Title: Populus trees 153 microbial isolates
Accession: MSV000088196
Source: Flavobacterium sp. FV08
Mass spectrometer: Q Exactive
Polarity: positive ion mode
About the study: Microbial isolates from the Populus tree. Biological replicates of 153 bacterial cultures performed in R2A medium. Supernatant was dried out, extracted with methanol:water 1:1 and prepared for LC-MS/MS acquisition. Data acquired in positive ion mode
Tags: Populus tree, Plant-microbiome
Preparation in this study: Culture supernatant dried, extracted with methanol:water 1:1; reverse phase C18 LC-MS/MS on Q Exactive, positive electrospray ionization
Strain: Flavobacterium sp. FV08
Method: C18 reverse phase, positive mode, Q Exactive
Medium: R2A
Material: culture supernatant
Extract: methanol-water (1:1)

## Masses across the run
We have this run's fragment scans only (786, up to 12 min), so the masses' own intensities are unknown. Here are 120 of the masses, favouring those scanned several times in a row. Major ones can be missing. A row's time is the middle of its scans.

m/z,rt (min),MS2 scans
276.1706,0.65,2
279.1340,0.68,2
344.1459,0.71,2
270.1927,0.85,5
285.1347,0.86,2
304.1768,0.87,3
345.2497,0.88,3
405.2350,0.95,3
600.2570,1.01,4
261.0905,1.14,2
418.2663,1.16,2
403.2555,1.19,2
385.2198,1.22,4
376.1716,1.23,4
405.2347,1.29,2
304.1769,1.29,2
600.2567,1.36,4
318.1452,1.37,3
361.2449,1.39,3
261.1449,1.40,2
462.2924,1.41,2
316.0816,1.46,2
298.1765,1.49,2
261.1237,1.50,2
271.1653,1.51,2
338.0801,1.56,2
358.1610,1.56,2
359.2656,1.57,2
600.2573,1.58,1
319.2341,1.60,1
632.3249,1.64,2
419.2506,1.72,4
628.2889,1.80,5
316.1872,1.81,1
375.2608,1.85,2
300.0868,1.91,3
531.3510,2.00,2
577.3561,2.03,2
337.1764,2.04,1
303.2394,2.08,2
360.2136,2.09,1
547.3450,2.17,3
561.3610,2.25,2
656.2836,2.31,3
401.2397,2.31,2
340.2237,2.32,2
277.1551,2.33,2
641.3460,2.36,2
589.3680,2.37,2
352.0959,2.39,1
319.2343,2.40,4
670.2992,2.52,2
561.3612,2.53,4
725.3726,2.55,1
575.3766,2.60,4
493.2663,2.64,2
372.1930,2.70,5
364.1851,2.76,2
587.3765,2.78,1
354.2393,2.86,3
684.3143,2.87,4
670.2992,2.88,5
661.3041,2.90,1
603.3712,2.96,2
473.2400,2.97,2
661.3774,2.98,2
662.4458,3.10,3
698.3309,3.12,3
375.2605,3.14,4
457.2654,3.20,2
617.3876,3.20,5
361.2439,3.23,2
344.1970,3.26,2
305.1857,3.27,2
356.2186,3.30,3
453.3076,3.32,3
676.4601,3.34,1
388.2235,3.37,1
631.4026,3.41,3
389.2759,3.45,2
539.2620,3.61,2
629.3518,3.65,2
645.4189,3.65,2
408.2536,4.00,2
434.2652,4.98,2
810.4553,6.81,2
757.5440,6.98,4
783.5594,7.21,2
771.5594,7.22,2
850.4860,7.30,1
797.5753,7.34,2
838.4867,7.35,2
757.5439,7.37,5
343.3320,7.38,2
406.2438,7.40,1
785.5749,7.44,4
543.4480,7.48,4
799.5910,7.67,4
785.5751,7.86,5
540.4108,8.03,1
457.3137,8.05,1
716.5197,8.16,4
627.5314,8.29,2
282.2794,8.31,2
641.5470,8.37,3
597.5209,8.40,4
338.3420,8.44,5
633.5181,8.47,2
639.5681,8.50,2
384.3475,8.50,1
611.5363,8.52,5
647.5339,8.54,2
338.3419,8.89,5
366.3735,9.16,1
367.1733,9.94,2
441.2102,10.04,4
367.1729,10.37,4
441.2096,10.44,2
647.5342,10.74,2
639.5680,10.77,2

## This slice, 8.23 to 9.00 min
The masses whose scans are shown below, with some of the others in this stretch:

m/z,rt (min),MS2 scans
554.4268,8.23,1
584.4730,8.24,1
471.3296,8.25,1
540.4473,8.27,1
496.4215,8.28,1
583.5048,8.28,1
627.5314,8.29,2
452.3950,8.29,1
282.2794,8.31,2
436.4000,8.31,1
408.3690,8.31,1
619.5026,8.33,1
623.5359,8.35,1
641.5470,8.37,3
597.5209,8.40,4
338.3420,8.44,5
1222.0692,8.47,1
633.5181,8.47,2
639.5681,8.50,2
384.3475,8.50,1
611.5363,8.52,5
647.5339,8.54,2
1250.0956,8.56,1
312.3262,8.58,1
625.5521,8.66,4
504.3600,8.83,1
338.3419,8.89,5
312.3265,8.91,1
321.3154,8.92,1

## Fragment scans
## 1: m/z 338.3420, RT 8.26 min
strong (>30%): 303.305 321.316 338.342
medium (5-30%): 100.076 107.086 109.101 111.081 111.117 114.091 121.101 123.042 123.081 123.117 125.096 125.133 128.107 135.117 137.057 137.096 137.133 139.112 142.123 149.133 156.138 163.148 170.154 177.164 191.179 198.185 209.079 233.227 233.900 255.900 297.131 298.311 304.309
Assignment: Tentative: FA 22:1 amide (C22H43NO, [M+H]+). Class: fatty acid amide.
Fragment ions: 338.342 = C22H44NO+ precursor; 321.316 = C22H41O+ (NH3 lost); 303.305 = C22H39+ (H2O + NH3 lost); 198.185 = C12H24NO+; 177.164 = C13H21+; 170.154 = C10H20NO+; 163.148 = C12H19+; 156.138 = C9H18NO+; 149.133 = C11H17+; 142.123 = C8H16NO+; 139.112 = C9H15O+; 137.133 = C10H17+; 135.117 = C10H15+; 128.107 = C7H14NO+; 125.133 = C9H17+; 123.117 = C9H15+; 121.101 = C9H13+; 114.091 = C6H12NO+; 111.117 = C8H15+; 109.101 = C8H13+

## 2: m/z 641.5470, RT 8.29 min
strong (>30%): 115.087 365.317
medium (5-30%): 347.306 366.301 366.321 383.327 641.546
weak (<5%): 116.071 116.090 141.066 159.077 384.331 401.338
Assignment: Ion C37H73N2O6+, likely [M+H]+ of C37H72N2O6; structure open. Confidence 0.90. Class: Carboxylic acids and derivatives.
Fragment ions: 641.546 = C37H73N2O6+ precursor; 383.327 = C22H43N2O3+; 366.301 = C22H40NO3+; 365.317 = C22H41N2O2+; 347.306 = C22H39N2O+; 115.087 = C5H11N2O+
Chance of each structure for C37H72N2O6 [M+H]+: 0.12 CC(C)CCCCCCCCCCCC(CC(=O)NC(CCCN)C(=O)O)OC(=O)CC(O)CCCCCCCCCC(C)C (in silico); 0.04 CC(C)CCCCCCCCCCCC(O)CC(=O)NC(CCCN)C(=O)OC(CCCCCCCCCC(C)C)CC(=O)O (in silico); 0.84 none of these

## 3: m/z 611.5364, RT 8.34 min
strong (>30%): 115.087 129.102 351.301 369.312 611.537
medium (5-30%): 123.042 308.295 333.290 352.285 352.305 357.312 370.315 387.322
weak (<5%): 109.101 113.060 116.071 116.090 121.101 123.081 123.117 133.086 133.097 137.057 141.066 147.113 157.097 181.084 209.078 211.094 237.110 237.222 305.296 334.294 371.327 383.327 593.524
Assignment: Ion C36H71N2O5+, likely [M+H]+ of C36H70N2O5; structure open. Confidence 0.97. Class: Carboxylic acids and derivatives.
Fragment ions: 611.537 = C36H71N2O5+ precursor; 593.524 = C36H69N2O4+ (H2O lost); 387.322 = C21H43N2O4+; 371.327 = C21H43N2O3+; 369.312 = C21H41N2O3+; 357.312 = C20H41N2O3+; 352.285 = C21H38NO3+; 351.301 = C21H39N2O2+; 333.290 = C21H37N2O+; 308.295 = C20H38NO+; 147.113 = C6H15N2O2+; 129.102 = C6H13N2O+; 123.081 = C8H11O+; 115.087 = C5H11N2O+
Chance of each structure for C36H70N2O5 [M+H]+: 0.08 CCCCCCCCCCCCCC(CC(=O)NC(CCCN)C(=O)O)OC(=O)CCCCCCCCCCCC(C)C (in silico); 0.03 CCCCCCCCCCCCCCC(=O)OC(CCCCCCCCCCCCC)CC(=O)NC(CCCN)C(=O)O (in silico); 0.03 CC(C)CCCCCCCCCCCC(=O)OC(CCCCCCCCCCC(C)C)CC(=O)NC(CCCN)C(=O)O (in silico); 0.86 none of these

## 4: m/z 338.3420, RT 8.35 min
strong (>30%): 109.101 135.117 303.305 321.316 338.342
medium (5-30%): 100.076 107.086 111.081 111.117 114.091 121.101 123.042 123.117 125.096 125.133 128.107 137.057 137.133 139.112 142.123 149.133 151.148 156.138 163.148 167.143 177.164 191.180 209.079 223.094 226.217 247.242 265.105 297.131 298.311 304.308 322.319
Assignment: Level 3: C22H43NO | [M+H]+ | FA 22:1 amide or isomer. The chain is known only by its carbons and double bonds. Class: fatty acid amide.
Fragment ions: 338.342 = C22H44NO+ precursor; 321.316 = C22H41O+ (NH3 lost); 303.305 = C22H39+ (H2O + NH3 lost); 226.217 = C14H28NO+; 177.164 = C13H21+; 167.143 = C11H19O+; 163.148 = C12H19+; 156.138 = C9H18NO+; 151.148 = C11H19+; 149.133 = C11H17+; 142.123 = C8H16NO+; 139.112 = C9H15O+; 137.133 = C10H17+; 135.117 = C10H15+; 128.107 = C7H14NO+; 125.133 = C9H17+; 123.117 = C9H15+; 121.101 = C9H13+; 114.091 = C6H12NO+; 111.117 = C8H15+; 109.101 = C8H13+

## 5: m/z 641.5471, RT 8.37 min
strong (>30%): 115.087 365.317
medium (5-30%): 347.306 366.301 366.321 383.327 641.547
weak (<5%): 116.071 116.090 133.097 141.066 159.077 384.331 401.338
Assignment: Ion C37H73N2O6+, likely [M+H]+ of C37H72N2O6; structure open. Confidence 0.91. Class: Carboxylic acids and derivatives.
Fragment ions: 641.547 = C37H73N2O6+ precursor; 383.327 = C22H43N2O3+; 366.301 = C22H40NO3+; 365.317 = C22H41N2O2+; 347.306 = C22H39N2O+; 115.087 = C5H11N2O+
Chance of each structure for C37H72N2O6 [M+H]+: 0.12 CC(C)CCCCCCCCCCCC(CC(=O)NC(CCCN)C(=O)O)OC(=O)CC(O)CCCCCCCCCC(C)C (in silico); 0.04 CC(C)CCCCCCCCCCCC(O)CC(=O)NC(CCCN)C(=O)OC(CCCCCCCCCC(C)C)CC(=O)O (in silico); 0.84 none of these

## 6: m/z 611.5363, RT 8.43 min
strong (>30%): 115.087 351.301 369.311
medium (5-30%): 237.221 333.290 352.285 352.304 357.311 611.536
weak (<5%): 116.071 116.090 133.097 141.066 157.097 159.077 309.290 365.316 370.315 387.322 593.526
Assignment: The ion is C36H71N2O5+. Confidence 1.00. Class: Carboxylic acids and derivatives.
Fragment ions: 611.536 = C36H71N2O5+ precursor; 387.322 = C21H43N2O4+; 369.311 = C21H41N2O3+; 357.311 = C20H41N2O3+; 352.285 = C21H38NO3+; 351.301 = C21H39N2O2+; 333.290 = C21H37N2O+; 237.221 = C16H29O+; 115.087 = C5H11N2O+

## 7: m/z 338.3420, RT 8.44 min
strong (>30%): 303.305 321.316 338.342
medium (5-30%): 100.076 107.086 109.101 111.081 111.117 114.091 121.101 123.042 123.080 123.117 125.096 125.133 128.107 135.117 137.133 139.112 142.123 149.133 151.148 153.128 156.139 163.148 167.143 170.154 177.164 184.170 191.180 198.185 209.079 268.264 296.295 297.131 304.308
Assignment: C22H43NO, [M+H]+: FA 22:1 amide or an isomer (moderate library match). Class: fatty acid amide.
Fragment ions: 338.342 = C22H44NO+ precursor; 321.316 = C22H41O+ (NH3 lost); 303.305 = C22H39+ (H2O + NH3 lost); 296.295 = C19H38NO+ (C3H6 lost); 268.264 = C17H34NO+ (C5H10 lost); 198.185 = C12H24NO+; 184.170 = C11H22NO+; 177.164 = C13H21+; 170.154 = C10H20NO+; 167.143 = C11H19O+; 163.148 = C12H19+; 156.139 = C9H18NO+; 153.128 = C10H17O+; 151.148 = C11H19+; 149.133 = C11H17+; 142.123 = C8H16NO+; 139.112 = C9H15O+; 137.133 = C10H17+; 135.117 = C10H15+; 128.107 = C7H14NO+; 125.133 = C9H17+; 123.117 = C9H15+; 121.101 = C9H13+; 114.091 = C6H12NO+; 111.117 = C8H15+; 109.101 = C8H13+

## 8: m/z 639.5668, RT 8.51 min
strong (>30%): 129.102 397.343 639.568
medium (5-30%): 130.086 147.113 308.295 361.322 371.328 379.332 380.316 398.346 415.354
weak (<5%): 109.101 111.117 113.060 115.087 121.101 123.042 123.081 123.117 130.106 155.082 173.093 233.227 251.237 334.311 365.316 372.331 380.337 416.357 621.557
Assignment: Ion C38H75N2O5+, likely [M+H]+ of C38H74N2O5; structure open. Confidence 0.99. Class: Carboxylic acids and derivatives.
Fragment ions: 639.568 = C38H75N2O5+ precursor; 415.354 = C23H47N2O4+; 397.343 = C23H45N2O3+; 380.316 = C23H42NO3+; 379.332 = C23H43N2O2+; 371.328 = C21H43N2O3+; 334.311 = C22H40NO+; 308.295 = C20H38NO+; 147.113 = C6H15N2O2+; 130.086 = C6H12NO2+; 129.102 = C6H13N2O+; 115.087 = C5H11N2O+
Chance of each structure for C38H74N2O5 [M+H]+: 0.14 CCCCCCCCCCCCCCC(=O)OC(CCCCCCCCC)CCCCCCCC(=O)NC(CCCN)C(=O)O; 0.14 CC(C)CCCCCCCCCCCC(=O)OC(CCCCCCCCCCCC(C)C)CC(=O)NC(CCCCN)C(=O)O (in silico); 0.72 none of these

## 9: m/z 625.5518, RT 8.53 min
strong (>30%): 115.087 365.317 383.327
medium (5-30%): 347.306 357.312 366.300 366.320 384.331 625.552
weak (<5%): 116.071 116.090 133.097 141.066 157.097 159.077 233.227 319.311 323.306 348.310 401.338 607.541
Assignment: The ion is C37H73N2O5+. Confidence 1.00. Class: Carboxylic acids and derivatives.
Fragment ions: 625.552 = C37H73N2O5+ precursor; 401.338 = C22H45N2O4+; 383.327 = C22H43N2O3+; 366.300 = C22H40NO3+; 365.317 = C22H41N2O2+; 357.312 = C20H41N2O3+; 115.087 = C5H11N2O+

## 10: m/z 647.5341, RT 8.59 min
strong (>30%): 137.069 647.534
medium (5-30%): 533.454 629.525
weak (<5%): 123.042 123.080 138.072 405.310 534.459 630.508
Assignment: Ion C37H72N2NaO5+, likely [M+Na]+ of C37H72N2O5; structure open. Confidence 0.94. Class: Carboxylic acids and derivatives.
Fragment ions: 647.534 = C37H72N2NaO5+ precursor; 630.508 = C37H69NNaO5+ (NH3 lost); 629.525 = C37H70N2NaO4+ (H2O lost); 533.454 = C32H62NaO4+; 405.310 = C22H42N2NaO3+; 137.069 = C5H10N2NaO+

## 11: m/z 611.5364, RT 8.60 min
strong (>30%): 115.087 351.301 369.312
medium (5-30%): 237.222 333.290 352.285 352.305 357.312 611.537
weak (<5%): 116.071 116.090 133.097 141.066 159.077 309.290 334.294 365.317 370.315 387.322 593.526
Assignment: Ion C36H71N2O5+, likely [M+H]+ of C36H70N2O5; structure open. Confidence 1.00. Class: Carboxylic acids and derivatives.
Fragment ions: 611.537 = C36H71N2O5+ precursor; 387.322 = C21H43N2O4+; 369.312 = C21H41N2O3+; 357.312 = C20H41N2O3+; 352.285 = C21H38NO3+; 351.301 = C21H39N2O2+; 333.290 = C21H37N2O+; 237.222 = C16H29O+; 115.087 = C5H11N2O+
Chance of each structure for C36H70N2O5 [M+H]+: 0.08 CCCCCCCCCCCCCC(CC(=O)NC(CCCN)C(=O)O)OC(=O)CCCCCCCCCCCC(C)C (in silico); 0.03 CCCCCCCCCCCCCCC(=O)OC(CCCCCCCCCCCCC)CC(=O)NC(CCCN)C(=O)O (in silico); 0.03 CC(C)CCCCCCCCCCCC(=O)OC(CCCCCCCCCCC(C)C)CC(=O)NC(CCCN)C(=O)O (in silico); 0.86 none of these

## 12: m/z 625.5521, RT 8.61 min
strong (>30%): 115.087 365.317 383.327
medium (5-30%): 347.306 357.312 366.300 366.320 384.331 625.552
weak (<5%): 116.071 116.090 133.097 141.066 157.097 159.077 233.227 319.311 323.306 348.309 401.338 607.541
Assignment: The ion is C37H73N2O5+. Confidence 1.00. Class: Carboxylic acids and derivatives.
Fragment ions: 625.552 = C37H73N2O5+ precursor; 401.338 = C22H45N2O4+; 383.327 = C22H43N2O3+; 366.300 = C22H40NO3+; 365.317 = C22H41N2O2+; 357.312 = C20H41N2O3+; 115.087 = C5H11N2O+

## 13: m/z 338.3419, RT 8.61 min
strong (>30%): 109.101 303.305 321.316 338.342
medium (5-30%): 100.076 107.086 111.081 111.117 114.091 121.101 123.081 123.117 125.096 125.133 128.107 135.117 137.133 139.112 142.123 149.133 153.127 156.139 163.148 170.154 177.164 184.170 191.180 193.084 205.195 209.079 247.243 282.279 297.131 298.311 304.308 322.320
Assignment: Tentative: FA 22:1 amide (C22H43NO, [M+H]+). The chain is known only by its carbons and double bonds. Compound class: fatty acid amide.
Fragment ions: 338.342 = C22H44NO+ precursor; 321.316 = C22H41O+ (NH3 lost); 303.305 = C22H39+ (H2O + NH3 lost); 282.279 = C18H36NO+ (C4H8 lost); 184.170 = C11H22NO+; 177.164 = C13H21+; 170.154 = C10H20NO+; 163.148 = C12H19+; 156.139 = C9H18NO+; 153.127 = C10H17O+; 149.133 = C11H17+; 142.123 = C8H16NO+; 139.112 = C9H15O+; 137.133 = C10H17+; 135.117 = C10H15+; 128.107 = C7H14NO+; 125.133 = C9H17+; 123.117 = C9H15+; 121.101 = C9H13+; 114.091 = C6H12NO+; 111.117 = C8H15+; 109.101 = C8H13+

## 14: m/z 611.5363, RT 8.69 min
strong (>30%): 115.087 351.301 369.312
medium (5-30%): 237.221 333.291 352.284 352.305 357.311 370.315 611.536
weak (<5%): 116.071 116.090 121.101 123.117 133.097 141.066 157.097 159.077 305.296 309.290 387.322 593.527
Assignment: Ion C36H71N2O5+, likely [M+H]+ of C36H70N2O5; structure open. Confidence 1.00. Class: Carboxylic acids and derivatives.
Fragment ions: 611.536 = C36H71N2O5+ precursor; 387.322 = C21H43N2O4+; 369.312 = C21H41N2O3+; 357.311 = C20H41N2O3+; 352.284 = C21H38NO3+; 351.301 = C21H39N2O2+; 333.291 = C21H37N2O+; 237.221 = C16H29O+; 116.071 = C5H10NO2+; 115.087 = C5H11N2O+
Chance of each structure for C36H70N2O5 [M+H]+: 0.08 CCCCCCCCCCCCCC(CC(=O)NC(CCCN)C(=O)O)OC(=O)CCCCCCCCCCCC(C)C (in silico); 0.03 CCCCCCCCCCCCCCC(=O)OC(CCCCCCCCCCCCC)CC(=O)NC(CCCN)C(=O)O (in silico); 0.03 CC(C)CCCCCCCCCCCC(=O)OC(CCCCCCCCCCC(C)C)CC(=O)NC(CCCN)C(=O)O (in silico); 0.86 none of these

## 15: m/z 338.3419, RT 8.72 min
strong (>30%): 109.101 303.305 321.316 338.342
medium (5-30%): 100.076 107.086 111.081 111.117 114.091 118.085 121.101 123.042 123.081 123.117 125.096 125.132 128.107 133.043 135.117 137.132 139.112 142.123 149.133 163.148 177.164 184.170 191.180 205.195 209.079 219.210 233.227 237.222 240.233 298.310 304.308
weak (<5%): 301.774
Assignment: [M+H]+ of C22H43NO. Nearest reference: FA 22:1 amide; the fit is partial. Double-bond position and branching are not determined. Belongs to fatty acid amide.
Fragment ions: 338.342 = C22H44NO+ precursor; 321.316 = C22H41O+ (NH3 lost); 303.305 = C22H39+ (H2O + NH3 lost); 184.170 = C11H22NO+; 177.164 = C13H21+; 163.148 = C12H19+; 149.133 = C11H17+; 142.123 = C8H16NO+; 139.112 = C9H15O+; 137.132 = C10H17+; 135.117 = C10H15+; 128.107 = C7H14NO+; 125.096 = C8H13O+; 123.117 = C9H15+; 121.101 = C9H13+; 114.091 = C6H12NO+; 111.117 = C8H15+; 109.101 = C8H13+; 107.086 = C8H11+; 100.076 = C5H10NO+

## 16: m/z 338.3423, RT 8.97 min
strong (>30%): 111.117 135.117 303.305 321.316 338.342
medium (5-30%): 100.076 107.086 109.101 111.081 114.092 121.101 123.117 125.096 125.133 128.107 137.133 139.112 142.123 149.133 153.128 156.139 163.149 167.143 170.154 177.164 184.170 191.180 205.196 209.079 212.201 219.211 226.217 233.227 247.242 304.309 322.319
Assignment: [M+H]+ of FA 22:1 amide, C22H43NO. Confidence 0.96.
Fragment ions: 338.342 = C22H44NO+ precursor; 321.316 = C22H41O+ (NH3 lost); 303.305 = C22H39+ (H2O + NH3 lost); 226.217 = C14H28NO+; 212.201 = C13H26NO+; 184.170 = C11H22NO+; 177.164 = C13H21+; 170.154 = C10H20NO+; 167.143 = C11H19O+; 163.149 = C12H19+; 156.139 = C9H18NO+; 153.128 = C10H17O+; 149.133 = C11H17+; 142.123 = C8H16NO+; 139.112 = C9H15O+; 137.133 = C10H17+; 135.117 = C10H15+; 128.107 = C7H14NO+; 125.133 = C9H17+; 125.096 = C8H13O+; 123.117 = C9H15+; 121.101 = C9H13+; 114.092 = C6H12NO+; 111.117 = C8H15+; 111.081 = C7H11O+; 109.101 = C8H13+; 107.086 = C8H11+; 100.076 = C5H10NO+

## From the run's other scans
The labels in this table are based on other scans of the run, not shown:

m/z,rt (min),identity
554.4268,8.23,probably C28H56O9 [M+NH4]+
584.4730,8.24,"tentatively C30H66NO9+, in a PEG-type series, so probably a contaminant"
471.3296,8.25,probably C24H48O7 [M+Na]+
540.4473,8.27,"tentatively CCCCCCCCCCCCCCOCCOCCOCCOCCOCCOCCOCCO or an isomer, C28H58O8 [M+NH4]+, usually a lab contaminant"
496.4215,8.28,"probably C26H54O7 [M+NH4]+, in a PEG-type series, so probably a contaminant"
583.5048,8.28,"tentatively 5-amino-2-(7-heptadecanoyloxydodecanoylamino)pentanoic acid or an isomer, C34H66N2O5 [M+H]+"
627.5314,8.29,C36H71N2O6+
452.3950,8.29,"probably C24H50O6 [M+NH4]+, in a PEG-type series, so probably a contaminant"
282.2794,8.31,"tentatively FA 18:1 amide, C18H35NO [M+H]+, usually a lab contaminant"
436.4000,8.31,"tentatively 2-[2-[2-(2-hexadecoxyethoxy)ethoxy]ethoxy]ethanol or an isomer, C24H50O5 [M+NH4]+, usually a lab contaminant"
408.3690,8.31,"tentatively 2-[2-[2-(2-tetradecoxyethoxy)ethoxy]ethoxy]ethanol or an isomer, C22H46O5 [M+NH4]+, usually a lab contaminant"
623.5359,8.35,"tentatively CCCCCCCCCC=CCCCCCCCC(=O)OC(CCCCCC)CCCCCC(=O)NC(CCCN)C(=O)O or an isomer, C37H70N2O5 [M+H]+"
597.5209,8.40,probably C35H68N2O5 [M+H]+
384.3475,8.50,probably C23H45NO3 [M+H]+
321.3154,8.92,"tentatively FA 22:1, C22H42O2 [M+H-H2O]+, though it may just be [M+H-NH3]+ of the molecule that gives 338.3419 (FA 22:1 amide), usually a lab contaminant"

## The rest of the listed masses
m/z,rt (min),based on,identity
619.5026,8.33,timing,probably [M+Na]+ of the molecule that gives 597.5209 (C35H68N2O5)
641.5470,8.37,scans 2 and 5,probably C37H72N2O6 [M+H]+
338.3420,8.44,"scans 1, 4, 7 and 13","tentatively FA 22:1 amide or an isomer, C22H43NO [M+H]+, usually a lab contaminant"
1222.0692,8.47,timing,probably [2M+H]+ of the molecule that gives 611.5363 (C36H70N2O5)
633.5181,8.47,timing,probably [M+Na]+ of the molecule that gives 611.5363 (C36H70N2O5)
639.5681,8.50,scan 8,probably C38H74N2O5 [M+H]+
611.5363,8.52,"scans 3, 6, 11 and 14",probably C36H70N2O5 [M+H]+
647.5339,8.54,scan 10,probably C37H72N2O5 [M+Na]+
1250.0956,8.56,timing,probably [2M+H]+ of the molecule that gives 647.5339 (C37H72N2O5)
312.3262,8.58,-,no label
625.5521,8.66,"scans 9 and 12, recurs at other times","C37H73N2O5+ (perhaps background, or a peak's tail)"
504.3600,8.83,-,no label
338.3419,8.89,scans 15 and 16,"FA 22:1 amide, C22H43NO [M+H]+, usually a lab contaminant"
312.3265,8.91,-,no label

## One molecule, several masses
- At 8.40 min, 2 masses probably come from one molecule, C35H68N2O5: 597.5209 [M+H]+ and 619.5026 [M+Na]+.
- At 8.52 min, 3 masses probably come from one molecule, C36H70N2O5: 611.5363 [M+H]+, 633.5181 [M+Na]+ and 1222.0692 [2M+H]+.
- At 8.54 min, 2 masses probably come from one molecule, C37H72N2O5: 647.5339 [M+Na]+ and 1250.0956 [2M+H]+.